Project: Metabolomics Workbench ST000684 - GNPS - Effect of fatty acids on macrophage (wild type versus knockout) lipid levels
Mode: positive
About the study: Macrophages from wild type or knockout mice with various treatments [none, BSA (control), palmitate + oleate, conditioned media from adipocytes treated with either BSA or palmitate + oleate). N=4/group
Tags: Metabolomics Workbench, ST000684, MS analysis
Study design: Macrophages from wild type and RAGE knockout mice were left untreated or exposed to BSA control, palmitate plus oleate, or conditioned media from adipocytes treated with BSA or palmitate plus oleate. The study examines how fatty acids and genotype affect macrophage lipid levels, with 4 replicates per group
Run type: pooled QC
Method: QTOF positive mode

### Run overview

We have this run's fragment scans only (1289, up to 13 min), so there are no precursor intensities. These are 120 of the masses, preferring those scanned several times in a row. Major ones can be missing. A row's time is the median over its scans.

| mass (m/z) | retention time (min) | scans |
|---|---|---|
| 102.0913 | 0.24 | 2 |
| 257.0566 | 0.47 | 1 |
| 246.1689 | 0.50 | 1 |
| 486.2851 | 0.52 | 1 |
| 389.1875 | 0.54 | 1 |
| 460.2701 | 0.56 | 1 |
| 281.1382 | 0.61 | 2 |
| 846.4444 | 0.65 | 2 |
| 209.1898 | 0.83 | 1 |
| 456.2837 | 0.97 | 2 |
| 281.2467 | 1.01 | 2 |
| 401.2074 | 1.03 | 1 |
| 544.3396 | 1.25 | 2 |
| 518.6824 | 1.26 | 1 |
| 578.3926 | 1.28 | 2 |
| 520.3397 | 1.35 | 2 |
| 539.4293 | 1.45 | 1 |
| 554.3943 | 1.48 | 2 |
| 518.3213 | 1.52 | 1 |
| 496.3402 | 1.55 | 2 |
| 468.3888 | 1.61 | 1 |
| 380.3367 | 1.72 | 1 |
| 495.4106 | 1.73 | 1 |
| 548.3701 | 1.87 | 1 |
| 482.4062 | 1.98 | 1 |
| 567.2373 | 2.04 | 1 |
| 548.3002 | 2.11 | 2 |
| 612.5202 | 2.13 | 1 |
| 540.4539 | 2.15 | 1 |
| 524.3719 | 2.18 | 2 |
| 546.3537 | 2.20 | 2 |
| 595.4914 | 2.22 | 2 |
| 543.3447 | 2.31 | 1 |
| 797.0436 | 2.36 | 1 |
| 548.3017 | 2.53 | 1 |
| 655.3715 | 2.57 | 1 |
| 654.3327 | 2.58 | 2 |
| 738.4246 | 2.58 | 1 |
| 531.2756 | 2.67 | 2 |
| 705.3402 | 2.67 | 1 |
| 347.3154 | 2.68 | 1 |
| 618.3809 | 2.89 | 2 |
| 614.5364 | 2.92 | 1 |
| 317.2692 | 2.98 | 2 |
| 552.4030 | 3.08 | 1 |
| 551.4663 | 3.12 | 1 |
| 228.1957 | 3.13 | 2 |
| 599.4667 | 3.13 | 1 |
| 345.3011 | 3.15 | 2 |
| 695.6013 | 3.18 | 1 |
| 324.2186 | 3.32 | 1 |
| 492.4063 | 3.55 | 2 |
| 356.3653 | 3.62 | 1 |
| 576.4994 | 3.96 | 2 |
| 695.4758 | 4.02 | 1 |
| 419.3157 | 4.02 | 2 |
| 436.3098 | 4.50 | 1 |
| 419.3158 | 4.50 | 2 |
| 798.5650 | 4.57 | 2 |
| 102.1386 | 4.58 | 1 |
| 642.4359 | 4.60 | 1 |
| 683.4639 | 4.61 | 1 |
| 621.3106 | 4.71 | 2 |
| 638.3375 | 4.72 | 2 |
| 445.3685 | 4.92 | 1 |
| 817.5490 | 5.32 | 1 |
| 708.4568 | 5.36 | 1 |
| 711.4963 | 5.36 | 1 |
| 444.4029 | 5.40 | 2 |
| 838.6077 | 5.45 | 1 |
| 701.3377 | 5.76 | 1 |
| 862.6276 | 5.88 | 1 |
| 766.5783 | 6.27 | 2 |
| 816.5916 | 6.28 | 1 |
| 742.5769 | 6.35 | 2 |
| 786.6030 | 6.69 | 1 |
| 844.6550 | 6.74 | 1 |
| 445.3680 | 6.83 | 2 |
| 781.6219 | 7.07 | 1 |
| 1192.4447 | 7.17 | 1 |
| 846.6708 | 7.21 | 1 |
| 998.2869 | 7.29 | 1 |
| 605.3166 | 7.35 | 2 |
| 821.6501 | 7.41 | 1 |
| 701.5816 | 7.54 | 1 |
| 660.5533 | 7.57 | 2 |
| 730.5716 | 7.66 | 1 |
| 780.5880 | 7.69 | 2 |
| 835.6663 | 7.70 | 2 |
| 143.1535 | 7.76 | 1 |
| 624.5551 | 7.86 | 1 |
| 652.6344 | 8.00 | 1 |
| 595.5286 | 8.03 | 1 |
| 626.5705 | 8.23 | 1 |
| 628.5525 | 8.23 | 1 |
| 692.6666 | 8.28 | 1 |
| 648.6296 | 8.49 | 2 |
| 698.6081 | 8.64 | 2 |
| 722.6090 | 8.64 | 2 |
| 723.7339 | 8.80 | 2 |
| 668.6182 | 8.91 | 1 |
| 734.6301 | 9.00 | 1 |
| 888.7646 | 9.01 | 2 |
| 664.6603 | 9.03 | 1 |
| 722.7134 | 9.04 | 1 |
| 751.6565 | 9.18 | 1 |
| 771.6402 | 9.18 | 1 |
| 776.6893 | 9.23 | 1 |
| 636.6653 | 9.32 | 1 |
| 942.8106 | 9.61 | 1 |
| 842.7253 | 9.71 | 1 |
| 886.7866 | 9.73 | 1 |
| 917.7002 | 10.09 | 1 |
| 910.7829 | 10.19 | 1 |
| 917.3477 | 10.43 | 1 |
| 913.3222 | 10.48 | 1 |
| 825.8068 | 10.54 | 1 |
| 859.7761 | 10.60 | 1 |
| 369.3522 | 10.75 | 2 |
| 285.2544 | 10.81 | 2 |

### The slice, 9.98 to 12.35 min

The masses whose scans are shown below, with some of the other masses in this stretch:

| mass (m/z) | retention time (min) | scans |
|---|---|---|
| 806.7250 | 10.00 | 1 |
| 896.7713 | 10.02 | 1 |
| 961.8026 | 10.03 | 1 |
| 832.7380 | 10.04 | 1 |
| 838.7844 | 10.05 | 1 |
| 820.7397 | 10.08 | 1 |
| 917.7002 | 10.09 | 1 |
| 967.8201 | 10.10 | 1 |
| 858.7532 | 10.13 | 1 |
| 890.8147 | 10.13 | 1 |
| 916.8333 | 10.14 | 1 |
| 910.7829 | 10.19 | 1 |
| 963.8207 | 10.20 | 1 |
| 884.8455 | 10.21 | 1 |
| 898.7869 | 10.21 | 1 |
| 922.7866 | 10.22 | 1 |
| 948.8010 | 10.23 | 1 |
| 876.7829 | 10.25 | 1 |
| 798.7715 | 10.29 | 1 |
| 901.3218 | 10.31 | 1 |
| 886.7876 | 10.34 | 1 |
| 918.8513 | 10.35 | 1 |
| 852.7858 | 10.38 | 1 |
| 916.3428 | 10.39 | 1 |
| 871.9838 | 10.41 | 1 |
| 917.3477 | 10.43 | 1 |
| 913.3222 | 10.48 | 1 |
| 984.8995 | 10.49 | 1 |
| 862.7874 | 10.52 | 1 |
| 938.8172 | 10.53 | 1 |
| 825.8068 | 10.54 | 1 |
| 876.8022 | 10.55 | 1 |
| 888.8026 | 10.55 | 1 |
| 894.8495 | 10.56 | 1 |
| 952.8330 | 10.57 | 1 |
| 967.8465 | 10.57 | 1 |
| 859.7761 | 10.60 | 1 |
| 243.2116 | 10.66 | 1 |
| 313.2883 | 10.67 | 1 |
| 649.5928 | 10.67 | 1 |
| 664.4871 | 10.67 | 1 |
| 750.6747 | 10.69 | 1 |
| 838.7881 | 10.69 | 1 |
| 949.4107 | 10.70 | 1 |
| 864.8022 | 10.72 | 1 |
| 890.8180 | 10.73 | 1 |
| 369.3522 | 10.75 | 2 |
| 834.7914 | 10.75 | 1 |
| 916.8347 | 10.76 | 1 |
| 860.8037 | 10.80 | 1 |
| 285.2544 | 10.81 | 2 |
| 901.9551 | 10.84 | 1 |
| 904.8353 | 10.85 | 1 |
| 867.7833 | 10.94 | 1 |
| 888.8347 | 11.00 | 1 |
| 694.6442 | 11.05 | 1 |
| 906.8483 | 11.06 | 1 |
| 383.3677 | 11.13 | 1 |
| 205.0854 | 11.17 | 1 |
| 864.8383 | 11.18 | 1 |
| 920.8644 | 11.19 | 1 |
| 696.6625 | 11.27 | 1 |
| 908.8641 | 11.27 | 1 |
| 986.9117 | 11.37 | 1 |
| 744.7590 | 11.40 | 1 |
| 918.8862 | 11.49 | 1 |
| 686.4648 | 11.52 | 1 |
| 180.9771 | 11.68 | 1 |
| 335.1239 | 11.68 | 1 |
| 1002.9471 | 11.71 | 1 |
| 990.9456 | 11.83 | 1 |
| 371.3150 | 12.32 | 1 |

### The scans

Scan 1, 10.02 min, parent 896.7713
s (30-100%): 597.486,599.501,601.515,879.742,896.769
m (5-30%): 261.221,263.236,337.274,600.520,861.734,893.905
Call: triacylglycerol; TG 54:6; C57H98O6; [M+NH4]+.
Assigned peaks:
- 896.769 = precursor
- 879.742 = C57H99O6+ (loss of NH3)
- 861.734 = C57H97O5+ (loss of H2O + NH3)
- 600.520 = C35H70NO6+
- 599.501 = C39H67O4+
- 597.486 = C39H65O4+
- 337.274 = C21H37O3+
- 263.236 = C18H31O+
- 261.221 = C18H29O+

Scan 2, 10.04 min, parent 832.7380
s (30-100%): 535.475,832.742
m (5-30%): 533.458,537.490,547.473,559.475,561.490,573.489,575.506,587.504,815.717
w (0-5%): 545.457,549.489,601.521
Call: Lipid: TG 49:3 (C52H94O6, [M+NH4]+).
Assigned peaks:
- 832.742 = precursor
- 601.521 = C39H69O4+
- 587.504 = C38H67O4+
- 575.506 = C37H67O4+
- 573.489 = C37H65O4+
- 561.490 = C36H65O4+
- 559.475 = C36H63O4+
- 549.489 = C35H65O4+
- 547.473 = C35H63O4+
- 545.457 = C35H61O4+
- 537.490 = C34H65O4+
- 533.458 = C34H61O4+

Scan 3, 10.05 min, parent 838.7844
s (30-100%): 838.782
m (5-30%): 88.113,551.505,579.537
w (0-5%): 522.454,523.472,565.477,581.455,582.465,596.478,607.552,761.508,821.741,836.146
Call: The ion is C52H104NO6+. Class: Glycerolipids.
Assigned peaks:
- 838.782 = precursor
- 579.537 = C37H71O4+
- 551.505 = C35H67O4+
- 523.472 = C33H63O4+

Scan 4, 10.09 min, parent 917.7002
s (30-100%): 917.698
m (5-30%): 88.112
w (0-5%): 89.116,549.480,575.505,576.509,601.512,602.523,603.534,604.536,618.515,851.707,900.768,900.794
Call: Comes out with scan 1, and together they fit one molecule, C57H98O6, as [M+NH4]+ there and [M+K]+ here. That would make the ion C57H98KO6+.

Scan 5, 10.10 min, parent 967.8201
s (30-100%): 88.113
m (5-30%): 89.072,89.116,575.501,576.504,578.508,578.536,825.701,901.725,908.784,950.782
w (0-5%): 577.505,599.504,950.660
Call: Fragments with one fitting formula: 89.072 C3H9N2O+, 88.113 C5H14N+.

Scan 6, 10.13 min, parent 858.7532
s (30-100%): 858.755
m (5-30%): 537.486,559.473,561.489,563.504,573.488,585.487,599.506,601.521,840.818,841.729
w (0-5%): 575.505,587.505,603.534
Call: Lipid: TG 51:4 (C54H96O6, [M+NH4]+).
Assigned peaks:
- 858.755 = precursor
- 841.729 = C54H97O6+ (loss of NH3)
- 603.534 = C39H71O4+
- 601.521 = C39H69O4+
- 599.506 = C39H67O4+
- 587.505 = C38H67O4+
- 585.487 = C38H65O4+
- 575.505 = C37H67O4+
- 573.488 = C37H65O4+
- 563.504 = C36H67O4+
- 561.489 = C36H65O4+
- 559.473 = C36H63O4+
- 537.486 = C34H65O4+

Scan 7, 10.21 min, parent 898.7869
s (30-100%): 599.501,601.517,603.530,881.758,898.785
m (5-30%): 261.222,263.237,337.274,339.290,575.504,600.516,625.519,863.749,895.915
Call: Level 3: TG 54:5 | C57H100O6 | [M+NH4]+. Sum composition; the individual chains are not resolved.
Assigned peaks:
- 898.785 = precursor
- 881.758 = C57H101O6+ (loss of NH3)
- 863.749 = C57H99O5+ (loss of H2O + NH3)
- 625.519 = C41H69O4+
- 601.517 = C39H69O4+
- 600.516 = C35H70NO6+
- 599.501 = C39H67O4+
- 575.504 = C37H67O4+
- 339.290 = C21H39O3+
- 337.274 = C21H37O3+
- 263.237 = C18H31O+
- 261.222 = C18H29O+

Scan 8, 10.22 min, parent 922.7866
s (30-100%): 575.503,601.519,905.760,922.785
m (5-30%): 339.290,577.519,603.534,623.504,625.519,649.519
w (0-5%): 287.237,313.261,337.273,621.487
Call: Lipid: TG 56:7 (C59H100O6, [M+NH4]+). Only the total of carbons and double bonds is known.
Assigned peaks:
- 922.785 = precursor
- 905.760 = C59H101O6+ (loss of NH3)
- 649.519 = C43H69O4+
- 625.519 = C41H69O4+
- 623.504 = C41H67O4+
- 621.487 = C41H65O4+
- 603.534 = C39H71O4+
- 601.519 = C39H69O4+
- 577.519 = C37H69O4+
- 575.503 = C37H67O4+
- 339.290 = C21H39O3+
- 337.273 = C21H37O3+
- 287.237 = C20H31O+

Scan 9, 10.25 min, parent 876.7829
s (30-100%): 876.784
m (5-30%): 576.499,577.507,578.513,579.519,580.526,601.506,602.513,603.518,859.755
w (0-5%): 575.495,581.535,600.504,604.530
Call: Precursor loses NH3 to 859.755.

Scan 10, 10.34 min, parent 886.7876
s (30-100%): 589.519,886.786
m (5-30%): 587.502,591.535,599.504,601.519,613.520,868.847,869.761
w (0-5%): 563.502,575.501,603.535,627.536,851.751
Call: Lipid: TG 53:4 (C56H100O6, [M+NH4]+).
Assigned peaks:
- 886.786 = precursor
- 869.761 = C56H101O6+ (loss of NH3)
- 851.751 = C56H99O5+ (loss of H2O + NH3)
- 627.536 = C41H71O4+
- 613.520 = C40H69O4+
- 603.535 = C39H71O4+
- 601.519 = C39H69O4+
- 599.504 = C39H67O4+
- 591.535 = C38H71O4+
- 589.519 = C38H69O4+
- 587.502 = C38H67O4+
- 575.501 = C37H67O4+
- 563.502 = C36H67O4+

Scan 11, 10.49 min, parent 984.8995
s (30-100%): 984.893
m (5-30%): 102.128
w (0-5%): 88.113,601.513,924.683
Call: Tentative composition C63H118NO6+. Class: Glycerolipids. This scan alone may not settle the call.

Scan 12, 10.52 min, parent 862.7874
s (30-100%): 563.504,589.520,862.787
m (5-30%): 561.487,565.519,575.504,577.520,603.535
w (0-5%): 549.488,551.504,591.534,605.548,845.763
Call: Level 3: TG 51:2 | C54H100O6 | [M+NH4]+.
Assigned peaks:
- 862.787 = precursor
- 845.763 = C54H101O6+ (loss of NH3)
- 605.548 = C39H73O4+
- 603.535 = C39H71O4+
- 591.534 = C38H71O4+
- 589.520 = C38H69O4+
- 577.520 = C37H69O4+
- 575.504 = C37H67O4+
- 565.519 = C36H69O4+
- 563.504 = C36H67O4+
- 561.487 = C36H65O4+
- 551.504 = C35H67O4+
- 549.488 = C35H65O4+

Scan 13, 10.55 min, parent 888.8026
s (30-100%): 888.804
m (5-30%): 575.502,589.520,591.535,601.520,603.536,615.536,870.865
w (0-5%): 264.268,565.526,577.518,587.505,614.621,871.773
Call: Lipid: TG 53:3 (C56H102O6, [M+NH4]+).
Assigned peaks:
- 888.804 = precursor
- 871.773 = C56H103O6+ (loss of NH3)
- 615.536 = C40H71O4+
- 614.621 = C42H80NO+
- 603.536 = C39H71O4+
- 601.520 = C39H69O4+
- 591.535 = C38H71O4+
- 589.520 = C38H69O4+
- 587.505 = C38H67O4+
- 577.518 = C37H69O4+
- 575.502 = C37H67O4+
- 264.268 = C18H34N+

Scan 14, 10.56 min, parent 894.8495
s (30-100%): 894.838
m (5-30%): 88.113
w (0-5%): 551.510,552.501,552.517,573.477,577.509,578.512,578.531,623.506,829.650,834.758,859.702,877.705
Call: Tentative composition C56H112NO6+.

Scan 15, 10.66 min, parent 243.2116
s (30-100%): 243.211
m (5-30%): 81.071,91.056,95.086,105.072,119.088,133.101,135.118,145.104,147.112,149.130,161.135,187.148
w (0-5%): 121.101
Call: Precursor loses C4H8 to 187.148. Fragments with one fitting formula: 133.101 C10H13+, 121.101 C9H13+, 95.086 C7H11+.

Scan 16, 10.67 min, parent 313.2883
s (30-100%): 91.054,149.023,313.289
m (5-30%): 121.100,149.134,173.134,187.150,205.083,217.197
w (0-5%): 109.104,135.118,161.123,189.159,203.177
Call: Fragments with one fitting formula: 121.100 C9H13+, 91.054 C7H7+. Commonly read as 91.054 (benzyl or tropylium), though other structures fit.

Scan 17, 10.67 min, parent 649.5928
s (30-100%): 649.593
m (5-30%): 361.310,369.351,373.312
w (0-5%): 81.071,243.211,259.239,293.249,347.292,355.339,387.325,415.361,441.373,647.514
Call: Tentatively the lipid CE 18:2 (C45H76O2, [M+H]+).
Assigned peaks:
- 649.593 = precursor
- 441.373 = C30H49O2+
- 387.325 = C26H43O2+
- 373.312 = C25H41O2+
- 369.351 = C27H45+
- 361.310 = C24H41O2+
- 347.292 = C23H39O2+
- 293.249 = C19H33O2+
- 243.211 = C18H27+
- 81.071 = C6H9+

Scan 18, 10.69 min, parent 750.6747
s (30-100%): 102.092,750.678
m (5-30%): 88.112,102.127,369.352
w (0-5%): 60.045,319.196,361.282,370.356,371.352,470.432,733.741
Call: Fragments with one fitting formula: 102.127 C6H16N+, 102.092 C5H12NO+, 88.112 C5H14N+, 60.045 C2H6NO+.

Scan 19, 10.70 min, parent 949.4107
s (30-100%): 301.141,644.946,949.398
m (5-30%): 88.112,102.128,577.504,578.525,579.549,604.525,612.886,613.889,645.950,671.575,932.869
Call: Fragments with one fitting formula: 102.128 C6H16N+, 88.112 C5H14N+.

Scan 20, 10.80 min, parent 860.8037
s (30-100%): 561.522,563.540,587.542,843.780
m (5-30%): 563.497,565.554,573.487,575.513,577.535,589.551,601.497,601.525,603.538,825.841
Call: Ion C55H106NO5+, likely [M+NH4]+ of C55H102O5; structure open. This scan alone may not settle the call.
Assigned peaks:
- 843.780 = C55H103O5+ (loss of NH3)
- 587.542 = C39H71O3+
- 565.554 = C37H73O3+
- 563.540 = C37H71O3+
- 561.522 = C37H69O3+

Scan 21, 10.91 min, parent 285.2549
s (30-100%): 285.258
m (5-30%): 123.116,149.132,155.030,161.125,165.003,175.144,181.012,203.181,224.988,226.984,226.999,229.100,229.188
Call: Fragments with one fitting formula: 149.132 C11H17+, 123.116 C9H15+.

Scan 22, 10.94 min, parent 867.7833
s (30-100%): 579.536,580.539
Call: Tentative composition C55H104NaO5+.
Assigned peaks:
- 579.536 = C37H71O4+

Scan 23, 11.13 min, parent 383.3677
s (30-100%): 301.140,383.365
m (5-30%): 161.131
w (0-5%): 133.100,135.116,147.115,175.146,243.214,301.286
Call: Tentative composition C28H47+. Possibly formed in the source.

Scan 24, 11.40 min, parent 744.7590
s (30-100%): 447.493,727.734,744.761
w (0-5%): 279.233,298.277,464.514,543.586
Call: Ion C50H98NO2+, likely [M+NH4]+ of C50H94O2; structure open.
Assigned peaks:
- 744.761 = precursor
- 727.734 = C50H95O2+ (loss of NH3)
- 543.586 = C39H75+
- 447.493 = C32H63+
- 279.233 = C18H31O2+
Structure candidates for C50H94O2 [M+NH4]+, most likely first:
- 0.28 dotriacontyl (9Z,12Z,15Z)-octadeca-9,12,15-trienoate, CCC=CCC=CCC=CCCCCCCCC(=O)OCCCCCCCCCCCCCCCCCCCCCCCCCCCCCCCC
- 0.08 CCC=CCC=CCC=CCCCCCCCC(=O)OCCCCCCCCCCCCCCCCCCCCCCCCCCCCC(C)CC
- 0.07 CCC=CCC=CCC=CCCCCCCCC(=O)OCCCCCCCCCCCCCCCCCCCCCCCCCCCCCC(C)C
- 0.57 none of these

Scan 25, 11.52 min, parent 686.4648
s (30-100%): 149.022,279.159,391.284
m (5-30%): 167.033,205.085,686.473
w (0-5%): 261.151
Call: Tentative composition C40H64NO8+. This ion alone may not settle the call.
Assigned peaks:
- 391.284 = C24H39O4+
- 279.159 = C16H23O4+
- 205.085 = C12H13O3+
- 149.022 = C8H5O3+

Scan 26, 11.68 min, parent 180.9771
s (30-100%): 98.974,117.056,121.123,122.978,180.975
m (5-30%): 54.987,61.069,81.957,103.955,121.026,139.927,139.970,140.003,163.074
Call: No annotation.

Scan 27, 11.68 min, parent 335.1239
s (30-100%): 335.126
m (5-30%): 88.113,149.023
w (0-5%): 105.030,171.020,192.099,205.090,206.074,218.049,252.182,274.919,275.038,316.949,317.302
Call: Fragments with one fitting formula: 88.113 C5H14N+. Tentative formulas, best first: C16H19N2O6+ 0.43.

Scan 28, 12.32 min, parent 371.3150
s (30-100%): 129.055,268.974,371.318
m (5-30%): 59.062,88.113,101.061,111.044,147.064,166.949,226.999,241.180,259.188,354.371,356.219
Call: Ion C22H43O4+, likely [M+H]+ of C22H42O4; structure open.

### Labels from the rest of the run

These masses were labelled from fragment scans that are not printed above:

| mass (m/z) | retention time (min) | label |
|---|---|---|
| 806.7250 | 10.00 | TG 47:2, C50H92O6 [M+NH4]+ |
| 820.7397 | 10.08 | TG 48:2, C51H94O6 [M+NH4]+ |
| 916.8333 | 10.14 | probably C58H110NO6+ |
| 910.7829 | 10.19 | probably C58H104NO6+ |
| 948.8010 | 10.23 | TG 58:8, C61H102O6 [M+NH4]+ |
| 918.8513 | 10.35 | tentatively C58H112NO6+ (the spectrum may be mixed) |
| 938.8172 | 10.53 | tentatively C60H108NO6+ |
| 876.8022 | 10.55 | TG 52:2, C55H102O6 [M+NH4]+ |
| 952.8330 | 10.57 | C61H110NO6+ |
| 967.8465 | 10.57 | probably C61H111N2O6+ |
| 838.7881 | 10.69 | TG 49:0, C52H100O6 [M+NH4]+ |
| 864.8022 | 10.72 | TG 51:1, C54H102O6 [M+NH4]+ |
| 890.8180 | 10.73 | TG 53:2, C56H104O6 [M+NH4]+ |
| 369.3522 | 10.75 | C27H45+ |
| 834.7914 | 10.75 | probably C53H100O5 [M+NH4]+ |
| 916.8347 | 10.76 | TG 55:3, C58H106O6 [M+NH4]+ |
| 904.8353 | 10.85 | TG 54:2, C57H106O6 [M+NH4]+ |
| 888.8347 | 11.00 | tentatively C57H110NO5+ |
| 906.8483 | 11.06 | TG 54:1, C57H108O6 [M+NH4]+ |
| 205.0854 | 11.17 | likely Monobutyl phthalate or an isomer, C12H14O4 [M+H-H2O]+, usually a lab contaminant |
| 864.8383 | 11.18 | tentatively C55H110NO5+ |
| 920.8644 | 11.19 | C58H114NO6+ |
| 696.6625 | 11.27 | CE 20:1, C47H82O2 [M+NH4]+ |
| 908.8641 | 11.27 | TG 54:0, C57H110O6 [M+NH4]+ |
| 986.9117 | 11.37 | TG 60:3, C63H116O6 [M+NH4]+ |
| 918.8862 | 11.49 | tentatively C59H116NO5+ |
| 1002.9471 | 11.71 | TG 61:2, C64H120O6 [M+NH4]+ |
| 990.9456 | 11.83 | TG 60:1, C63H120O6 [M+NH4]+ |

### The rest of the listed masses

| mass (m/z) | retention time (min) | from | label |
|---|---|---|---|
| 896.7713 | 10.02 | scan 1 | TG 54:6, C57H98O6 [M+NH4]+ |
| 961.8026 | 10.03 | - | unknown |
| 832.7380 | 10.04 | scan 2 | TG 49:3, C52H94O6 [M+NH4]+ |
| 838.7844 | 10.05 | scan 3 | C52H104NO6+ |
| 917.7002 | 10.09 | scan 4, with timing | probably [M+K]+ of the molecule that gives 896.7713 (TG 54:6) |
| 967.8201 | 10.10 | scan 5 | unknown |
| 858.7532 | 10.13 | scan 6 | TG 51:4, C54H96O6 [M+NH4]+ |
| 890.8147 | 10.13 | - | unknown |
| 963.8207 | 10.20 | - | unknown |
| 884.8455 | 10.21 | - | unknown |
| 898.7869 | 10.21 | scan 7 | TG 54:5, C57H100O6 [M+NH4]+ |
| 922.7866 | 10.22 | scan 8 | TG 56:7, C59H100O6 [M+NH4]+ |
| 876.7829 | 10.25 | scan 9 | unknown |
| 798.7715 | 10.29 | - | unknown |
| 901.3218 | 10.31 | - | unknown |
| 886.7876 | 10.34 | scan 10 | TG 53:4, C56H100O6 [M+NH4]+ |
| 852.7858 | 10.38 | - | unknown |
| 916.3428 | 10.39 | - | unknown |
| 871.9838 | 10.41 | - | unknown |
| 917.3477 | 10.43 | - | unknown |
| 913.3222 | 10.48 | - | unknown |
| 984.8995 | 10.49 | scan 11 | tentatively C63H118NO6+ |
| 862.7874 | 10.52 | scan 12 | TG 51:2, C54H100O6 [M+NH4]+ |
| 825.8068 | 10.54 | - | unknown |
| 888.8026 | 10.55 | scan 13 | TG 53:3, C56H102O6 [M+NH4]+ |
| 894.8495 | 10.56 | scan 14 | tentatively C56H112NO6+ |
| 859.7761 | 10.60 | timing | probably [M+H]+ of the molecule that gives 876.8022 (TG 52:2) |
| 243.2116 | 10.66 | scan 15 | unknown |
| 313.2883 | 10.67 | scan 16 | unknown |
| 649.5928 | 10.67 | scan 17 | tentatively CE 18:2, C45H76O2 [M+H]+ |
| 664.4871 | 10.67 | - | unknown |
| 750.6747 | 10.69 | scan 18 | unknown |
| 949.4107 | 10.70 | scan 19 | unknown |
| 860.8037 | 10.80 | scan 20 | probably C55H102O5 [M+NH4]+ |
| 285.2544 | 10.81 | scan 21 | unknown |
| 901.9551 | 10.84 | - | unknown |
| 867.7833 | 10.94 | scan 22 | tentatively C55H104NaO5+ |
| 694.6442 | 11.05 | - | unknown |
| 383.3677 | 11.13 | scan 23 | tentatively C28H47+ |
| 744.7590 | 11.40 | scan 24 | probably C50H94O2 [M+NH4]+ |
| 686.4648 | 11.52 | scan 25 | tentatively C40H64NO8+ |
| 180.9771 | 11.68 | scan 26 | unknown |
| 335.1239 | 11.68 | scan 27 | unknown |
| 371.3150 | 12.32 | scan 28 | probably C22H42O4 [M+H]+ |

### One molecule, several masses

- At 10.02 min, 2 masses probably come from one molecule, TG 54:6 (C57H98O6): 896.7713 [M+NH4]+ and 917.7002 [M+K]+.
- At 10.55 min, 2 masses probably come from one molecule, TG 52:2 (C55H102O6): 876.8022 [M+NH4]+ and 859.7761 [M+H]+.